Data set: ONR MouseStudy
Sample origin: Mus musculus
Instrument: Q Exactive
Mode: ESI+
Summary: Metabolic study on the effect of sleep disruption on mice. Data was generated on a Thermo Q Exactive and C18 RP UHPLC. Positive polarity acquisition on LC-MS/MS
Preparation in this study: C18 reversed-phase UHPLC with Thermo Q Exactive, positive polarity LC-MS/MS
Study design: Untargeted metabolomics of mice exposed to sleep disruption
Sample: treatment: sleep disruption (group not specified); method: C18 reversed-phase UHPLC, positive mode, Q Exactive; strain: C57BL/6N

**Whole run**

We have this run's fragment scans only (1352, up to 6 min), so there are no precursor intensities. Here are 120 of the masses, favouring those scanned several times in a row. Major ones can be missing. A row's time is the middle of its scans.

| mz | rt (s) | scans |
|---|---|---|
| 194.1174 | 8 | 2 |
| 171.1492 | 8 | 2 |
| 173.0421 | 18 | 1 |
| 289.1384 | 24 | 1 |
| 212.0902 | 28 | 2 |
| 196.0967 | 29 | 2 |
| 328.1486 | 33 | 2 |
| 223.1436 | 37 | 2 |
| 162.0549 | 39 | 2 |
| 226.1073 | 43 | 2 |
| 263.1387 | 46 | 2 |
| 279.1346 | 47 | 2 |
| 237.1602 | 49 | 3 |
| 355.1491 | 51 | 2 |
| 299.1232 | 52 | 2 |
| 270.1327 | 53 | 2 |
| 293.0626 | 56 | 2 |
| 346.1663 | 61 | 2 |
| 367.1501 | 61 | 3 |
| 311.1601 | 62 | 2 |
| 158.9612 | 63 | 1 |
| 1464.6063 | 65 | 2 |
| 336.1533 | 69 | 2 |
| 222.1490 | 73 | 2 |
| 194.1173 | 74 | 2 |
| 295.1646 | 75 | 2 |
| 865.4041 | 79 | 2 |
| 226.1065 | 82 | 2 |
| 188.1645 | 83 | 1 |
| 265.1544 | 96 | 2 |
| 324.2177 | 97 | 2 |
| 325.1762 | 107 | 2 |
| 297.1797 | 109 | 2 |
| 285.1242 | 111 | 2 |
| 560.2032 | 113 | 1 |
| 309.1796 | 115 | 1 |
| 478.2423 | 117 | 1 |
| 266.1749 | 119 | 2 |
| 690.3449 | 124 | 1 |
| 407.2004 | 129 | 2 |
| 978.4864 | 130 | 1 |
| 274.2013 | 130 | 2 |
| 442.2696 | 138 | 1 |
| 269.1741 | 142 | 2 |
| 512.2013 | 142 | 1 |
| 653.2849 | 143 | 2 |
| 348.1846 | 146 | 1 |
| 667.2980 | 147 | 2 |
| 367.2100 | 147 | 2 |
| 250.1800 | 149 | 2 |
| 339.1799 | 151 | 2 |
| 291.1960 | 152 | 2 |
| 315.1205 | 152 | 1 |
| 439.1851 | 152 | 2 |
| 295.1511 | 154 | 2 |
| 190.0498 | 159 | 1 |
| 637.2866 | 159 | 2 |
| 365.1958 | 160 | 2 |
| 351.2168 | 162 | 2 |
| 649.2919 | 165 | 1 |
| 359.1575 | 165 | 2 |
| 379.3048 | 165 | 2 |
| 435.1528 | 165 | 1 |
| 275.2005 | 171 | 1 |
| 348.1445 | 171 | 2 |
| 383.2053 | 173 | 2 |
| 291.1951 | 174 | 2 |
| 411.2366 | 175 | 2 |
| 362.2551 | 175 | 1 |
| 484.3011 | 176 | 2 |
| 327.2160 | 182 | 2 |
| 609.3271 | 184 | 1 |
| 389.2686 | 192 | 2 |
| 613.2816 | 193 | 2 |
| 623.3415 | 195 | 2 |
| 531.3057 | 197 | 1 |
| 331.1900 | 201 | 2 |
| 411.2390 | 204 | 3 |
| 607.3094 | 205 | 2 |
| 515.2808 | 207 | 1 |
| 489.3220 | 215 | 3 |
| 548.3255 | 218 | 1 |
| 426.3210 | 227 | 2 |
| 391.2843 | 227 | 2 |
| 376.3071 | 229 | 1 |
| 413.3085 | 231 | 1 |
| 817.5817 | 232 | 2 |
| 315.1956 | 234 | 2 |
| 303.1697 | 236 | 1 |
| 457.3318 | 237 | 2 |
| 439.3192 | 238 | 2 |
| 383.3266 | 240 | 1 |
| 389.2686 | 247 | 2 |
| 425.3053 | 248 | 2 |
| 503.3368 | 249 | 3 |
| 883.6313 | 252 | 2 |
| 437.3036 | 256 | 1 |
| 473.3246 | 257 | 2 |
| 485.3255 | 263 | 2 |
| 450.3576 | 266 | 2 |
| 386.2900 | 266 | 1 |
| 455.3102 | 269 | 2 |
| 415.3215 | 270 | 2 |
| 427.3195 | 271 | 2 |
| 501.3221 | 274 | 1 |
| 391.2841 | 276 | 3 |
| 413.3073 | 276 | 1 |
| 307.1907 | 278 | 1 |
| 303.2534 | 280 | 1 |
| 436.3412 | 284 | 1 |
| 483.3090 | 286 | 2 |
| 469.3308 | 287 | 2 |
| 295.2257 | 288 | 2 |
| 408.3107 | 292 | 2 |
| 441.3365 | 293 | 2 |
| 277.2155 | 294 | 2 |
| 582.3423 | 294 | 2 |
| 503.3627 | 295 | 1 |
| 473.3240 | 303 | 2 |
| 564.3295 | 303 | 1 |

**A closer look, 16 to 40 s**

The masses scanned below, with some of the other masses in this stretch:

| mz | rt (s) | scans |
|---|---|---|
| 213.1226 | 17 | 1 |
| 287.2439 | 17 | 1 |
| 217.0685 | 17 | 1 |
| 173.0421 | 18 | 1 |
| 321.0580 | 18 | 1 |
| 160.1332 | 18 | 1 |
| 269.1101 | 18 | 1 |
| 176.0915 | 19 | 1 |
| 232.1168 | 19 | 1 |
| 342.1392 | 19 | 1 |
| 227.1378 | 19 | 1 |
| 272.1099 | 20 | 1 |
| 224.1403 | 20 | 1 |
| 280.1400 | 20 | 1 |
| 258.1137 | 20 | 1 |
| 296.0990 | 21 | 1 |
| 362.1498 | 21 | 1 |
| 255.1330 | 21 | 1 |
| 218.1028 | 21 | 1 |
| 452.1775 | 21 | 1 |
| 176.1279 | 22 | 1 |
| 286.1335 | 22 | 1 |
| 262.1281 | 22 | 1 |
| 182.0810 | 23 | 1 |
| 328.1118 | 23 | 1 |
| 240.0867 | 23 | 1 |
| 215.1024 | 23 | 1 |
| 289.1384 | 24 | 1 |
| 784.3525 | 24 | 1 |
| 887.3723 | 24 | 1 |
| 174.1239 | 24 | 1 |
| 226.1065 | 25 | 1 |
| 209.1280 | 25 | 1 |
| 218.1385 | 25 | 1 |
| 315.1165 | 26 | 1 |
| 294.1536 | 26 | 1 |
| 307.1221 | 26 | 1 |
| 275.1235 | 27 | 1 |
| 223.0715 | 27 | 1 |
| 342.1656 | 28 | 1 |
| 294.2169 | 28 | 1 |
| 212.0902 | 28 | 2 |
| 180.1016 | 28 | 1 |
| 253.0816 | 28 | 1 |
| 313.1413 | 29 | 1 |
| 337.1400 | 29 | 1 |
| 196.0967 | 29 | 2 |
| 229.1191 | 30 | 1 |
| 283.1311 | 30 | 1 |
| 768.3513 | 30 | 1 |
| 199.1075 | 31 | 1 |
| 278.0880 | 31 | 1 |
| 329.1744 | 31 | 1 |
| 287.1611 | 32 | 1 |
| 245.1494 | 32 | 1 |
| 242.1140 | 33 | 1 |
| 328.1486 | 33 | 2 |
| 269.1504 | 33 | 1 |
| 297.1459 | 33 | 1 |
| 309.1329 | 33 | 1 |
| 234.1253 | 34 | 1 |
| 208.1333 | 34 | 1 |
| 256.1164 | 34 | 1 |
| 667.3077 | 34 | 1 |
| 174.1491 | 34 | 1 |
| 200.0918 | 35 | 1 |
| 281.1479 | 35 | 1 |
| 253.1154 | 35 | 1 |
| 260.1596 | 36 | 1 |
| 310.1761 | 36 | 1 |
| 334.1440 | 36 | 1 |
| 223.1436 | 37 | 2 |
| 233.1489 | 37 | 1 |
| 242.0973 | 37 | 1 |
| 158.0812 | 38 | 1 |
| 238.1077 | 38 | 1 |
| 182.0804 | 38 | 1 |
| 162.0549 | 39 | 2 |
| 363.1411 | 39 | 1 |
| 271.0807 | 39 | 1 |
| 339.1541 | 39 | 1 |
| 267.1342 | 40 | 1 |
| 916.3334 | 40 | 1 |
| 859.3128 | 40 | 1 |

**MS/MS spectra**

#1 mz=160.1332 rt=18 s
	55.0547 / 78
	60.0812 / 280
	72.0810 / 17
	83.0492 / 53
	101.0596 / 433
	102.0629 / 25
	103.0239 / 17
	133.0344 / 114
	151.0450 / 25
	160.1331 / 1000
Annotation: Ion formula C8H18NO2+; adduct and structure open.
Peak formulas, by exact mass: 160.1331: C8H18NO2+ (precursor); 101.0596: C5H9O2+ (C3H9N lost); 83.0492: C5H7O+; 60.0812: C3H10N+; 55.0547: C4H7+

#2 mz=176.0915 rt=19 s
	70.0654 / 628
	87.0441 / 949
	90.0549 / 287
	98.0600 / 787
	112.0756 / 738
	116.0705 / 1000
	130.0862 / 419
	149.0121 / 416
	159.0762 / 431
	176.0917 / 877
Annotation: C7H14NO4+; most likely C7H13NO4 as [M+H]+. No structure assigned. Likely class: Carboxylic acids and derivatives.
Structure candidates for C7H13NO4 [M+H]+, most likely first: Spermidic acid, O=C(O)CCCNCCC(=O)O: 0.48; none of these: 0.52
Peak formulas, by exact mass: 176.0917: C7H14NO4+ (precursor); 130.0862: C6H12NO2+ (CH2O2 lost); 116.0705: C5H10NO2+ (C2H4O2 lost); 112.0756: C6H10NO+ (CH2O2 + H2O lost); 98.0600: C5H8NO+ (C2H6O3 lost); 90.0549: C3H8NO2+ (C4H6O2 lost); 87.0441: C4H7O2+ (C3H7NO2 lost); 70.0654: C4H8N+

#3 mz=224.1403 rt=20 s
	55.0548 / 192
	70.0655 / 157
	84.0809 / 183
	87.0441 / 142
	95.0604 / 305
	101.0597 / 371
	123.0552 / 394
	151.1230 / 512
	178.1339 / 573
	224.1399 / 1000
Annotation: C11H18N3O2+; most likely C11H17N3O2 as [M+H]+. No structure assigned. Likely class: Carboxylic acids and derivatives.
Structure candidates for C11H17N3O2 [M+H]+, most likely first: CC(C)CC1NC(C(=O)O)Cc2[nH]cnc21: 0.41; none of these: 0.59
Peak formulas, by exact mass: 224.1399: C11H18N3O2+ (precursor); 178.1339: C10H16N3+ (CH2O2 lost); 151.1230: C9H15N2+ (C2H3NO2 lost); 123.0552: C6H7N2O+; 101.0597: C5H9O2+; 95.0604: C5H7N2+; 87.0441: C4H7O2+; 84.0809: C5H10N+; 70.0655: C4H8N+; 55.0548: C4H7+

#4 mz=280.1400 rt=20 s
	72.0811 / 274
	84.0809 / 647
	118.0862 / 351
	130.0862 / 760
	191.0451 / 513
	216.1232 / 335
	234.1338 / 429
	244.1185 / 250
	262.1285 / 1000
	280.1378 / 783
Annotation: C11H22NO7+; most likely C11H21NO7 as [M+H]+. No structure assigned.
Structure candidates for C11H21NO7 [M+H]+, most likely first: N-(1-Deoxy-1-fructosyl)valine, CC(C)C(NCC1(O)OC(CO)C(O)C1O)C(=O)O: 0.11; CC(C)C(NCC(=O)C(O)C(O)C(O)CO)C(=O)O: 0.08; N-(1-deoxy-fructopyranos-1-yl)-valine betaine, CC(C)C(NCC1(O)OCC(O)C(O)C1O)C(=O)O: 0.07; none of these: 0.74
Peak formulas, by exact mass: 280.1378: C11H22NO7+ (precursor); 262.1285: C11H20NO6+ (H2O lost); 244.1185: C11H18NO5+ (2 H2O lost); 234.1338: C10H20NO5+ (CH2O2 lost); 216.1232: C10H18NO4+ (CH2O2 + H2O lost); 130.0862: C6H12NO2+; 118.0862: C5H12NO2+; 84.0809: C5H10N+; 72.0811: C4H10N+

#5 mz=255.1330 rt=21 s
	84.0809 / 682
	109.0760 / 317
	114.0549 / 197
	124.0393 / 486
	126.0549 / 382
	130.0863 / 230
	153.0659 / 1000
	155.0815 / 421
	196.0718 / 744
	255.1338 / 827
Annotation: C12H19N2O4+; most likely C12H18N2O4 as [M+H]+. No structure assigned. Likely class: Carboxylic acids and derivatives.
Structure candidates for C12H18N2O4 [M+H]+, most likely first: Pyridosine, Cc1cc(=O)c(O)cn1CCCCC(N)C(=O)O: 0.23; Furosine, NC(CCCCNCC(=O)c1ccco1)C(=O)O: 0.06; none of these: 0.71
Peak formulas, by exact mass: 255.1338: C12H19N2O4+ (precursor); 196.0718: C10H12O4+•; 155.0815: C7H11N2O2+; 153.0659: C7H9N2O2+; 130.0863: C6H12NO2+; 126.0549: C6H8NO2+; 124.0393: C6H6NO2+; 114.0549: C5H8NO2+; 109.0760: C6H9N2+; 84.0809: C5H10N+

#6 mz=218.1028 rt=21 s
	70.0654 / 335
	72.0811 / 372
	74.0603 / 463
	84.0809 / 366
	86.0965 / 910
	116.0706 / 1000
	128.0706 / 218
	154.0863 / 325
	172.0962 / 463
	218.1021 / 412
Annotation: C9H16NO5+; most likely C9H15NO5 as [M+H]+. No structure assigned. Likely class: Carboxylic acids and derivatives.
Peak formulas, by exact mass: 218.1021: C9H16NO5+ (precursor); 172.0962: C8H14NO3+ (CH2O2 lost); 154.0863: C8H12NO2+ (CH2O2 + H2O lost); 128.0706: C6H10NO2+ (C3H6O3 lost); 116.0706: C5H10NO2+; 86.0965: C5H12N+; 84.0809: C5H10N+; 74.0603: C3H8NO+; 72.0811: C4H10N+; 70.0654: C4H8N+

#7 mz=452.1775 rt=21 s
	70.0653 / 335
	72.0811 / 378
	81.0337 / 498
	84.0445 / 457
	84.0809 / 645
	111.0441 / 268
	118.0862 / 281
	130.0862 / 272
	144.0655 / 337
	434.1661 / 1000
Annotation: Ion formula probably C18H30NO12+. This scan alone may not settle the call.
Peak formulas, by exact mass: 434.1661: C18H28NO11+ (H2O lost); 144.0655: C6H10NO3+; 130.0862: C6H12NO2+; 118.0862: C5H12NO2+; 111.0441: C6H7O2+; 84.0809: C5H10N+; 84.0445: C4H6NO+; 81.0337: C5H5O+; 72.0811: C4H10N+; 70.0653: C4H8N+

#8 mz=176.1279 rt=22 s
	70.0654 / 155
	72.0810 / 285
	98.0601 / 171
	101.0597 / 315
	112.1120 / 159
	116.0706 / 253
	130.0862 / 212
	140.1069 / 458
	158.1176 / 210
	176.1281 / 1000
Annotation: C8H18NO3+; most likely C8H17NO3 as [M+H]+. No structure assigned.
Structure candidates for C8H17NO3 [M+H]+, most likely first: 5-(2-hydroxypropylamino)pentanoic acid, CC(O)CNCCCCC(=O)O: 0.33; 5-(1-hydroxypropan-2-ylamino)pentanoic acid, CC(CO)NCCCCC(=O)O: 0.06; none of these: 0.61
Peak formulas, by exact mass: 176.1281: C8H18NO3+ (precursor); 158.1176: C8H16NO2+ (H2O lost); 140.1069: C8H14NO+ (2 H2O lost); 130.0862: C6H12NO2+ (C2H6O lost); 116.0706: C5H10NO2+ (C3H8O lost); 112.1120: C7H14N+ (CH2O2 + H2O lost); 101.0597: C5H9O2+ (C3H9NO lost); 98.0601: C5H8NO+; 72.0810: C4H10N+; 70.0654: C4H8N+

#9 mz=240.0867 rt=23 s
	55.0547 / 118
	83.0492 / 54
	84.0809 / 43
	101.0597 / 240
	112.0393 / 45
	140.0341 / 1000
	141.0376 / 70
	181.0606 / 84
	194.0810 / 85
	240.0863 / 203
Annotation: Ion formula C11H14NO5+; adduct and structure open.
Peak formulas, by exact mass: 240.0863: C11H14NO5+ (precursor); 194.0810: C10H12NO3+ (CH2O2 lost); 140.0341: C6H6NO3+; 112.0393: C5H6NO2+; 101.0597: C5H9O2+; 84.0809: C5H10N+; 83.0492: C5H7O+; 55.0547: C4H7+

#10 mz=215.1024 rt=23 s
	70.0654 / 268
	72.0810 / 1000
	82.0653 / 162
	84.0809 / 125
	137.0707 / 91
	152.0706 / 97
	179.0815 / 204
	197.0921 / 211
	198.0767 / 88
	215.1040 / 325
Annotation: C9H15N2O4+; most likely C9H14N2O4 as [M+H]+. No structure assigned.
Peak formulas, by exact mass: 215.1040: C9H15N2O4+ (precursor); 198.0767: C9H12NO4+ (NH3 lost); 197.0921: C9H13N2O3+ (H2O lost); 179.0815: C9H11N2O2+ (2 H2O lost); 152.0706: C8H10NO2+ (CH5NO2 lost); 137.0707: C7H9N2O+ (C2H6O3 lost); 84.0809: C5H10N+; 82.0653: C5H8N+; 72.0810: C4H10N+; 70.0654: C4H8N+

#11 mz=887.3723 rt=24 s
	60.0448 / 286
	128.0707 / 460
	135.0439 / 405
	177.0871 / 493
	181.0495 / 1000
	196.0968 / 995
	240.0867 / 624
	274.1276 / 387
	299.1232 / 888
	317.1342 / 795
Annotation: By mass alone: 60.0448 C2H6NO+.

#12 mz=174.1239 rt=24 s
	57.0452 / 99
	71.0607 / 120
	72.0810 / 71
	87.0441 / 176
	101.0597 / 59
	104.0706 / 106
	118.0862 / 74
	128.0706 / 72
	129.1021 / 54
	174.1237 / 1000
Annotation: C7H16N3O2+; most likely C7H15N3O2 as [M+H]+. No structure assigned. Likely class: Carboxylic acids and derivatives.
Structure candidates for C7H15N3O2 [M+H]+, most likely first: CN=C(NC)NCCCC(=O)O (in silico): 0.22; none of these: 0.78
Peak formulas, by exact mass: 174.1237: C7H16N3O2+ (precursor); 129.1021: C6H13N2O+ (CH3NO lost); 128.0706: C6H10NO2+ (CH6N2 lost); 118.0862: C5H12NO2+ (C2H4N2 lost); 104.0706: C4H10NO2+ (C3H6N2 lost); 101.0597: C5H9O2+ (C2H7N3 lost); 87.0441: C4H7O2+ (C3H9N3 lost); 72.0810: C4H10N+; 71.0607: C3H7N2+; 57.0452: C2H5N2+

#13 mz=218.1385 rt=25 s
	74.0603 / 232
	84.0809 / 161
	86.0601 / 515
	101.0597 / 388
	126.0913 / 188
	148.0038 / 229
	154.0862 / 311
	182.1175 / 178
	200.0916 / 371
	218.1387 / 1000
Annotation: Ion formula C10H20NO4+; adduct and structure open.
Peak formulas, by exact mass: 218.1387: C10H20NO4+ (precursor); 182.1175: C10H16NO2+ (2 H2O lost); 154.0862: C8H12NO2+; 126.0913: C7H12NO+ (C3H8O3 lost); 101.0597: C5H9O2+; 86.0601: C4H8NO+; 84.0809: C5H10N+; 74.0603: C3H8NO+

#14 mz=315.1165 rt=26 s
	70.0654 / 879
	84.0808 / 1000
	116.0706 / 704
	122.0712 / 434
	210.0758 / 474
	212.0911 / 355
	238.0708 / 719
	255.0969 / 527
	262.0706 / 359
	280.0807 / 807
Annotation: Ion formula C11H20N2NaO7+; adduct and structure open. Another ion of the same compound would help confirm this.
Peak formulas, by exact mass: 255.0969: C11H15N2O5+; 238.0708: C11H12NO5+; 212.0911: C10H14NO4+; 210.0758: C10H12NO4+; 116.0706: C5H10NO2+; 84.0808: C5H10N+; 70.0654: C4H8N+

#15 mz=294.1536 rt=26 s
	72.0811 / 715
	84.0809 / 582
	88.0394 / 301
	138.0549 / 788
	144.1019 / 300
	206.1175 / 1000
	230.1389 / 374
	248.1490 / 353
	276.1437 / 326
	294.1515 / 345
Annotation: C12H24NO7+; most likely C12H23NO7 as [M+H]+. No structure assigned.
Structure candidates for C12H23NO7 [M+H]+, most likely first: CC(C)CC(NC(C=O)C(O)C(O)C(O)CO)C(=O)O: 0.19; CC(C)CC(NCC(=O)C(O)C(O)C(O)CO)C(=O)O: 0.06; none of these: 0.75
Peak formulas, by exact mass: 294.1515: C12H24NO7+ (precursor); 276.1437: C12H22NO6+ (H2O lost); 248.1490: C11H22NO5+ (CH2O2 lost); 230.1389: C11H20NO4+ (CH2O2 + H2O lost); 144.1019: C7H14NO2+; 138.0549: C7H8NO2+; 88.0394: C3H6NO2+; 84.0809: C5H10N+; 72.0811: C4H10N+

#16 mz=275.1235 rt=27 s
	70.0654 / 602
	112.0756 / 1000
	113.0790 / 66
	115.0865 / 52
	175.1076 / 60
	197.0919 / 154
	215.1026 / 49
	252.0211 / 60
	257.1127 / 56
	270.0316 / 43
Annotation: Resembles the [M+H]+ spectrum of 2,5-Bis(acetylamino)pentanoic acid (CC(=O)NCCCC(NC(C)=O)C(=O)O, m/z 217.1183); the precursor differs by +C2H2O2. Ion C11H19N2O6+, neutral C11H18N2O6. The scaffold is a hypothesis.
Peak formulas, by exact mass: 257.1127: C11H17N2O5+ (H2O lost); 215.1026: C9H15N2O4+ (C2H4O2 lost); 197.0919: C9H13N2O3+ (C2H6O3 lost); 175.1076: C7H15N2O3+; 115.0865: C5H11N2O+; 112.0756: C6H10NO+; 70.0654: C4H8N+

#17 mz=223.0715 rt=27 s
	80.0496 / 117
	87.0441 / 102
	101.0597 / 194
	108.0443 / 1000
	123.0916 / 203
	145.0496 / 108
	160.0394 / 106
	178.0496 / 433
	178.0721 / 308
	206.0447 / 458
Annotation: Ion formula C10H11N2O4+; adduct and structure open.
Peak formulas, by exact mass: 206.0447: C10H8NO4+ (NH3 lost); 178.0496: C9H8NO3+ (CH3NO lost); 160.0394: C9H6NO2+ (CH5NO2 lost); 145.0496: C6H9O4+ (C4H2N2 lost); 123.0916: C7H11N2+ (C3O4 lost); 108.0443: C6H6NO+; 87.0441: C4H7O2+; 80.0496: C5H6N+

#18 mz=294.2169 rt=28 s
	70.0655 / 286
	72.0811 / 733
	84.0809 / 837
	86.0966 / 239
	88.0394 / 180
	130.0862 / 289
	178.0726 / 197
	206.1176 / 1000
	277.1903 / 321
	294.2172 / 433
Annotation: Ion formula C16H28N3O2+; adduct and structure open.
Peak formulas, by exact mass: 294.2172: C16H28N3O2+ (precursor); 277.1903: C16H25N2O2+ (NH3 lost); 206.1176: C12H16NO2+ (C4H12N2 lost); 178.0726: C9H10N2O2+•; 130.0862: C6H12NO2+; 88.0394: C3H6NO2+; 86.0966: C5H12N+; 84.0809: C5H10N+; 72.0811: C4H10N+; 70.0655: C4H8N+

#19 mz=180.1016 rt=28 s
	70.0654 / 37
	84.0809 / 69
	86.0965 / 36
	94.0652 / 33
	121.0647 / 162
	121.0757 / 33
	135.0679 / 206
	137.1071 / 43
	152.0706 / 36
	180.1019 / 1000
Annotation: C10H14NO2+; most likely C10H13NO2 as [M+H]+. No structure assigned.
Peak formulas, by exact mass: 180.1019: C10H14NO2+ (precursor); 152.0706: C8H10NO2+ (C2H4 lost); 135.0679: C8H9NO+•; 121.0647: C8H9O+ (C2H5NO lost); 94.0652: C6H8N+ (C4H6O2 lost); 84.0809: C5H10N+ (C5H4O2 lost); 70.0654: C4H8N+

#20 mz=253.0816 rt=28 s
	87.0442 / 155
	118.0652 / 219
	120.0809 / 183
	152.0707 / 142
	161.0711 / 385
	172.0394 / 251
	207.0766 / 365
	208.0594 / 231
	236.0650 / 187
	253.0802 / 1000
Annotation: C11H13N2O5+; most likely C11H12N2O5 as [M+H]+. No structure assigned.
Structure candidates for C11H12N2O5 [M+H]+, most likely first: 2-[(2-aminobenzoyl)amino]butanedioic acid, Nc1ccccc1C(=O)NC(CC(=O)O)C(=O)O: 0.10; none of these: 0.90
Peak formulas, by exact mass: 253.0802: C11H13N2O5+ (precursor); 208.0594: C10H10NO4+ (CH3NO lost); 207.0766: C10H11N2O3+ (CH2O2 lost); 172.0394: C10H6NO2+; 161.0711: C9H9N2O+ (C2H4O4 lost); 152.0707: C8H10NO2+; 120.0809: C8H10N+; 118.0652: C8H8N+; 87.0442: C4H7O2+

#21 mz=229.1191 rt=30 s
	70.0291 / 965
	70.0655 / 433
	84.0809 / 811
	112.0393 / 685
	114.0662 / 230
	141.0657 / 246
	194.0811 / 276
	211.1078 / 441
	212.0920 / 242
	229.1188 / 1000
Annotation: Ion formula probably C10H17N2O4+.
Peak formulas, by exact mass: 229.1188: C10H17N2O4+ (precursor); 212.0920: C10H14NO4+ (NH3 lost); 211.1078: C10H15N2O3+ (H2O lost); 194.0811: C10H12NO3+ (H2O + NH3 lost); 141.0657: C6H9N2O2+ (C4H8O2 lost); 112.0393: C5H6NO2+; 84.0809: C5H10N+; 70.0655: C4H8N+; 70.0291: C3H4NO+

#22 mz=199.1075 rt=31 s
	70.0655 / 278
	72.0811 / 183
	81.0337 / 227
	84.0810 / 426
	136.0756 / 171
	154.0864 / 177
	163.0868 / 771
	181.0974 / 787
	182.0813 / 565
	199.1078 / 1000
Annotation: Ion formula C9H15N2O3+; adduct and structure open.
Peak formulas, by exact mass: 199.1078: C9H15N2O3+ (precursor); 182.0813: C9H12NO3+ (NH3 lost); 181.0974: C9H13N2O2+ (H2O lost); 163.0868: C9H11N2O+ (2 H2O lost); 154.0864: C8H12NO2+ (CH3NO lost); 136.0756: C8H10NO+ (CH5NO2 lost); 84.0810: C5H10N+; 81.0337: C5H5O+; 72.0811: C4H10N+; 70.0655: C4H8N+

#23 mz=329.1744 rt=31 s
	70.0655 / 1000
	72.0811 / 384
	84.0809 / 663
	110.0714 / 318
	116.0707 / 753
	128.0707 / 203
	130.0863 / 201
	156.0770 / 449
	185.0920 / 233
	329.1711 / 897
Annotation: By mass alone: 116.0707 C5H10NO2+, 84.0809 C5H10N+, 72.0811 C4H10N+, 70.0655 C4H8N+.

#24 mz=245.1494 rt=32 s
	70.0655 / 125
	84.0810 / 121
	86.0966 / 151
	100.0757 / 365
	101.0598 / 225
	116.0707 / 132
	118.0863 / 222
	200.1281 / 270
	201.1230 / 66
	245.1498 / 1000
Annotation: Ion formula C11H21N2O4+; adduct and structure open. Likely class: Carboxylic acids and derivatives.
Peak formulas, by exact mass: 245.1498: C11H21N2O4+ (precursor); 201.1230: C9H17N2O3+ (C2H4O lost); 200.1281: C10H18NO3+ (CH3NO lost); 118.0863: C5H12NO2+; 116.0707: C5H10NO2+; 101.0598: C5H9O2+; 100.0757: C5H10NO+; 86.0966: C5H12N+; 84.0810: C5H10N+; 70.0655: C4H8N+

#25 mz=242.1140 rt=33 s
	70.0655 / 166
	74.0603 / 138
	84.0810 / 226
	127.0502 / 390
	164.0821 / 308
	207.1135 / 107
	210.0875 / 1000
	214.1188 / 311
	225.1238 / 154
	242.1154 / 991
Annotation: Losses from the precursor: CO to 214.1188, CH4O to 210.0875. Candidate ion formulas, none certain: C10H16N3O4+ 0.59. Top candidate: [M+H]+ of C10H15N3O4. Assuming C10H16N3O4+: assigned product ions: 214.1188 C9H16N3O3+, 210.0875 C9H12N3O3+, 164.0821 C8H10N3O+, 127.0502 C5H7N2O2+, 84.0810 C5H10N+, 74.0603 C3H8NO+, 70.0655 C4H8N+.

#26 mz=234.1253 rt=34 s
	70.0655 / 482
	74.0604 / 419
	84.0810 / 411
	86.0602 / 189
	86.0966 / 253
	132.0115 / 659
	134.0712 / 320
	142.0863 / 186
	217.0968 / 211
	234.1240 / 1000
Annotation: By mass alone: 86.0966 C5H12N+, 86.0602 C4H8NO+, 84.0810 C5H10N+, 74.0604 C3H8NO+, 70.0655 C4H8N+.

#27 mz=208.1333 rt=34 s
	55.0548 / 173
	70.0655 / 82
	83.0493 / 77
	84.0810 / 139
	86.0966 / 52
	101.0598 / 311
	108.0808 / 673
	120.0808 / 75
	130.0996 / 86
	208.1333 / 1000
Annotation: Ion formula C12H18NO2+; adduct and structure open.
Peak formulas, by exact mass: 208.1333: C12H18NO2+ (precursor); 120.0808: C8H10N+ (C4H8O2 lost); 108.0808: C7H10N+; 101.0598: C5H9O2+; 86.0966: C5H12N+; 84.0810: C5H10N+; 83.0493: C5H7O+; 70.0655: C4H8N+; 55.0548: C4H7+

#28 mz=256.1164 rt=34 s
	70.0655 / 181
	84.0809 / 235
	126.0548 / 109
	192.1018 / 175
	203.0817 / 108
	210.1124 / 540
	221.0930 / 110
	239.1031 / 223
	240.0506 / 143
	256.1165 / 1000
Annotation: Ion formula probably C12H18NO5+. This scan alone may not settle the call.
Peak formulas, by exact mass: 256.1165: C12H18NO5+ (precursor); 210.1124: C11H16NO3+ (CH2O2 lost); 192.1018: C11H14NO2+ (CH2O2 + H2O lost); 126.0548: C6H8NO2+; 84.0809: C5H10N+; 70.0655: C4H8N+

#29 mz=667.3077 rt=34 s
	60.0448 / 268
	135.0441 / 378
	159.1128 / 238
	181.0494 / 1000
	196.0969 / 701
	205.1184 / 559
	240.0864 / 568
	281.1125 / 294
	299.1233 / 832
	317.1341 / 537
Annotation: By mass alone: 60.0448 C2H6NO+.

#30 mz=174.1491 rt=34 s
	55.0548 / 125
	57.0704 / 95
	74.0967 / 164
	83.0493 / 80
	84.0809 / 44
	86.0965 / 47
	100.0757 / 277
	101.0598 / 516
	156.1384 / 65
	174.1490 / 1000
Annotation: C9H20NO2+; most likely C9H19NO2 as [M+H]+. No structure assigned.
Peak formulas, by exact mass: 174.1490: C9H20NO2+ (precursor); 156.1384: C9H18NO+ (H2O lost); 101.0598: C5H9O2+ (C4H11N lost); 100.0757: C5H10NO+ (C4H10O lost); 86.0965: C5H12N+ (C4H8O2 lost); 84.0809: C5H10N+ (C4H10O2 lost); 83.0493: C5H7O+; 74.0967: C4H12N+; 57.0704: C4H9+; 55.0548: C4H7+

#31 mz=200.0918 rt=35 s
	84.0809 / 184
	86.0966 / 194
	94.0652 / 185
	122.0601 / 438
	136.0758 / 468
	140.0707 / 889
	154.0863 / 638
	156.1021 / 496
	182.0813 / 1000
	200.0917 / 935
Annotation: Ion formula C9H14NO4+; adduct and structure open.
Peak formulas, by exact mass: 200.0917: C9H14NO4+ (precursor); 182.0813: C9H12NO3+ (H2O lost); 156.1021: C8H14NO2+ (CO2 lost); 154.0863: C8H12NO2+ (CH2O2 lost); 140.0707: C7H10NO2+ (C2H4O2 lost); 136.0758: C8H10NO+ (CH2O2 + H2O lost); 122.0601: C7H8NO+ (C2H6O3 lost); 94.0652: C6H8N+; 86.0966: C5H12N+; 84.0809: C5H10N+

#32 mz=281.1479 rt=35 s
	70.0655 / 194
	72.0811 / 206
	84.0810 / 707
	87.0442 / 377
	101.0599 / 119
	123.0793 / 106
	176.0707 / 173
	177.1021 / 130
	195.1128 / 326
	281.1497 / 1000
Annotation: C14H21N2O4+; most likely C14H20N2O4 as [M+H]+. No structure assigned.
Peak formulas, by exact mass: 281.1497: C14H21N2O4+ (precursor); 195.1128: C10H15N2O2+ (C4H6O2 lost); 177.1021: C10H13N2O+; 176.0707: C10H10NO2+; 101.0599: C5H9O2+; 87.0442: C4H7O2+; 84.0810: C5H10N+; 72.0811: C4H10N+; 70.0655: C4H8N+

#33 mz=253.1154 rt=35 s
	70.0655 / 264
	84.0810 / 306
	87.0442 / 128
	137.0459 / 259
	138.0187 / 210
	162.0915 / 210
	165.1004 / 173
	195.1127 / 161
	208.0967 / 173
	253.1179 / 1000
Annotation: By mass alone: 87.0442 C4H7O2+, 84.0810 C5H10N+, 70.0655 C4H8N+.

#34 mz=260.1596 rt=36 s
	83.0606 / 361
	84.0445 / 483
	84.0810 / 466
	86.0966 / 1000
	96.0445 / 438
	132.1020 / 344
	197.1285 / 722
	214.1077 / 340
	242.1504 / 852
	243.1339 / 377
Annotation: C11H22N3O4+; most likely C11H21N3O4 as [M+H]+. No structure assigned. Likely class: Carboxylic acids and derivatives.
Peak formulas, by exact mass: 243.1339: C11H19N2O4+ (NH3 lost); 242.1504: C11H20N3O3+ (H2O lost); 214.1077: C10H16NO4+ (CH6N2 lost); 197.1285: C10H17N2O2+ (CH5NO2 lost); 132.1020: C6H14NO2+; 96.0445: C5H6NO+; 86.0966: C5H12N+; 84.0810: C5H10N+; 84.0445: C4H6NO+; 83.0606: C4H7N2+

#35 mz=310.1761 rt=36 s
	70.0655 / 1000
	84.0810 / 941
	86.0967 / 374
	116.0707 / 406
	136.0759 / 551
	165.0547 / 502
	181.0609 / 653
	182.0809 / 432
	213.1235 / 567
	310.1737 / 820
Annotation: By mass alone: 136.0759 C8H10NO+, 116.0707 C5H10NO2+, 86.0967 C5H12N+, 84.0810 C5H10N+, 70.0655 C4H8N+. Candidate ion formulas, none certain: C15H24N3O4+ 0.43.

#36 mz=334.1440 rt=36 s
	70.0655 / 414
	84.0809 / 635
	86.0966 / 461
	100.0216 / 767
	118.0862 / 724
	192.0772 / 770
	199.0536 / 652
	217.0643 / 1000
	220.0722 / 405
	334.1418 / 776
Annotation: By mass alone: 118.0862 C5H12NO2+, 86.0966 C5H12N+, 84.0809 C5H10N+, 70.0655 C4H8N+. Candidate ion formulas, none certain: C13H24N3O5S+ 0.14.

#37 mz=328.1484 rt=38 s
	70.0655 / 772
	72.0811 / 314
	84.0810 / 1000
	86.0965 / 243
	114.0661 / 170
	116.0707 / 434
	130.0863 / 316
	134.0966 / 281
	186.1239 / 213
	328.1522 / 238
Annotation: Ion formula probably C12H23N3NaO6+. Another ion of the same compound would help confirm this.
Peak formulas, by exact mass: 186.1239: C8H16N3O2+; 134.0966: C9H12N+; 130.0863: C6H12NO2+; 116.0707: C5H10NO2+; 114.0661: C4H8N3O+; 86.0965: C5H12N+; 84.0810: C5H10N+; 72.0811: C4H10N+; 70.0655: C4H8N+

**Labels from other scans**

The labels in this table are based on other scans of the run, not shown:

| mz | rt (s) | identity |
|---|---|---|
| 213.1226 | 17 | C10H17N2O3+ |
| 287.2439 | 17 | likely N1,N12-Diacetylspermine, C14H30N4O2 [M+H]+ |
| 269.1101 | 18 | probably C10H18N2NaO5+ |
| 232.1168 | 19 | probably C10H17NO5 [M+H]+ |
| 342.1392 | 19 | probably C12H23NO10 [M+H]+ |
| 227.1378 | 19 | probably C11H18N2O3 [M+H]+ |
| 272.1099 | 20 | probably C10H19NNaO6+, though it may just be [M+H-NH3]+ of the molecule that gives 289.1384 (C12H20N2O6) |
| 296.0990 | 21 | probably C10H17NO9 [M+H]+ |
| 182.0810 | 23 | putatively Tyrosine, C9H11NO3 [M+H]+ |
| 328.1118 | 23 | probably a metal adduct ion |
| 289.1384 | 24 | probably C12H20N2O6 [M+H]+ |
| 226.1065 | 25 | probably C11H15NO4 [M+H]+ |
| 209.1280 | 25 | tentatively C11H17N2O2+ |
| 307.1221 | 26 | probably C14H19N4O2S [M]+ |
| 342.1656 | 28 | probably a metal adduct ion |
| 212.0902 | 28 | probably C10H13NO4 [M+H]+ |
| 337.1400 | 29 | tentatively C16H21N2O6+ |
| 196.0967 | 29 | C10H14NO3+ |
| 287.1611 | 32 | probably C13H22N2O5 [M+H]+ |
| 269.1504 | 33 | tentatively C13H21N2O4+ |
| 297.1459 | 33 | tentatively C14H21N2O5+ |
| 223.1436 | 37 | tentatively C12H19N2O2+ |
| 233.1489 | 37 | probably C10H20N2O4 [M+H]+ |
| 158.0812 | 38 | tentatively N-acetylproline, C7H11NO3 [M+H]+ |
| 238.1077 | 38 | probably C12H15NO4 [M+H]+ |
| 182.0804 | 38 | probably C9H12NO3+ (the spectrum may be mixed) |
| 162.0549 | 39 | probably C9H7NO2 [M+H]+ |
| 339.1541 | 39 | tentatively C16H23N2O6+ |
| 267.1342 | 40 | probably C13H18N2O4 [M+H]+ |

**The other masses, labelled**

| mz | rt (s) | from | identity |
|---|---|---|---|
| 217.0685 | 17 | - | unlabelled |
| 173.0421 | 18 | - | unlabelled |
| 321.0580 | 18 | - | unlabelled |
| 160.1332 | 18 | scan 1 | C8H18NO2+ |
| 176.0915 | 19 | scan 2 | probably C7H13NO4 [M+H]+ |
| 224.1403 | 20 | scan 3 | probably C11H17N3O2 [M+H]+ |
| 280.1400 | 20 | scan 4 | probably C11H21NO7 [M+H]+ |
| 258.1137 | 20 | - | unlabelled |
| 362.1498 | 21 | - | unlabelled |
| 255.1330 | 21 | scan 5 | probably C12H18N2O4 [M+H]+ |
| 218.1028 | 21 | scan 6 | probably C9H15NO5 [M+H]+ |
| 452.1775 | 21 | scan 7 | tentatively C18H30NO12+ |
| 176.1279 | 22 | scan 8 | probably C8H17NO3 [M+H]+ |
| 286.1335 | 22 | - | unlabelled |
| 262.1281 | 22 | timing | probably [M+H-H2O]+ of the molecule that gives 280.1400 (C11H21NO7) |
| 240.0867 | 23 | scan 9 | C11H14NO5+ |
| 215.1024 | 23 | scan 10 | probably C9H14N2O4 [M+H]+ |
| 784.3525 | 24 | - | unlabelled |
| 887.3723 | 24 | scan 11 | unlabelled |
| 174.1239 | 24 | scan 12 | probably C7H15N3O2 [M+H]+ |
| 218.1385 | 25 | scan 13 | C10H20NO4+ |
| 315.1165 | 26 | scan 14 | probably C11H20N2NaO7+ |
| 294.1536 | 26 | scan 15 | probably C12H23NO7 [M+H]+ |
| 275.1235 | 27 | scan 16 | probably C11H18N2O6 [M+H]+ |
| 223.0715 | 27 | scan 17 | C10H11N2O4+ |
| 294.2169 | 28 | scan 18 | C16H28N3O2+ |
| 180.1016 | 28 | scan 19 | probably C10H13NO2 [M+H]+ |
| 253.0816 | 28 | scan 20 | probably C11H12N2O5 [M+H]+ |
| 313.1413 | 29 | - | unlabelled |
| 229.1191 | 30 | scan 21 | tentatively C10H17N2O4+ |
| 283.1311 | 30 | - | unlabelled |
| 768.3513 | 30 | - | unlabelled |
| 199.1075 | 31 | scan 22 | C9H15N2O3+ |
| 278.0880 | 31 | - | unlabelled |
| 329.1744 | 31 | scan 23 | unlabelled |
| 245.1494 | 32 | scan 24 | C11H21N2O4+ |
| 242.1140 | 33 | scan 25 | unlabelled |
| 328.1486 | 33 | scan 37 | tentatively C12H23N3NaO6+ |
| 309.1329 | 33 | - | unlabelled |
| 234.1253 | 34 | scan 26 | unlabelled |
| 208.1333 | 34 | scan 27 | C12H18NO2+ |
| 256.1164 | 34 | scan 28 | tentatively C12H18NO5+ |
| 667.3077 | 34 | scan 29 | unlabelled |
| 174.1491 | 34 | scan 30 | probably C9H19NO2 [M+H]+ |
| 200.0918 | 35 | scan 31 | C9H14NO4+ |
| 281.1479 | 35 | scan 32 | probably C14H20N2O4 [M+H]+ |
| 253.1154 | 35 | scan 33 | unlabelled |
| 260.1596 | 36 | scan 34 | probably C11H21N3O4 [M+H]+ |
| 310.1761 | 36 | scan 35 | unlabelled |
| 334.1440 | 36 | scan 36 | unlabelled |
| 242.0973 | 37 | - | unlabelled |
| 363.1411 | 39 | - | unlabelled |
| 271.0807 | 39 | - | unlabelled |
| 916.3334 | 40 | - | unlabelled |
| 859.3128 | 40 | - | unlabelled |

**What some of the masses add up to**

- At 20 s, 2 masses probably come from one molecule, C11H21NO7: 280.1400 [M+H]+ and 262.1281 [M+H-H2O]+.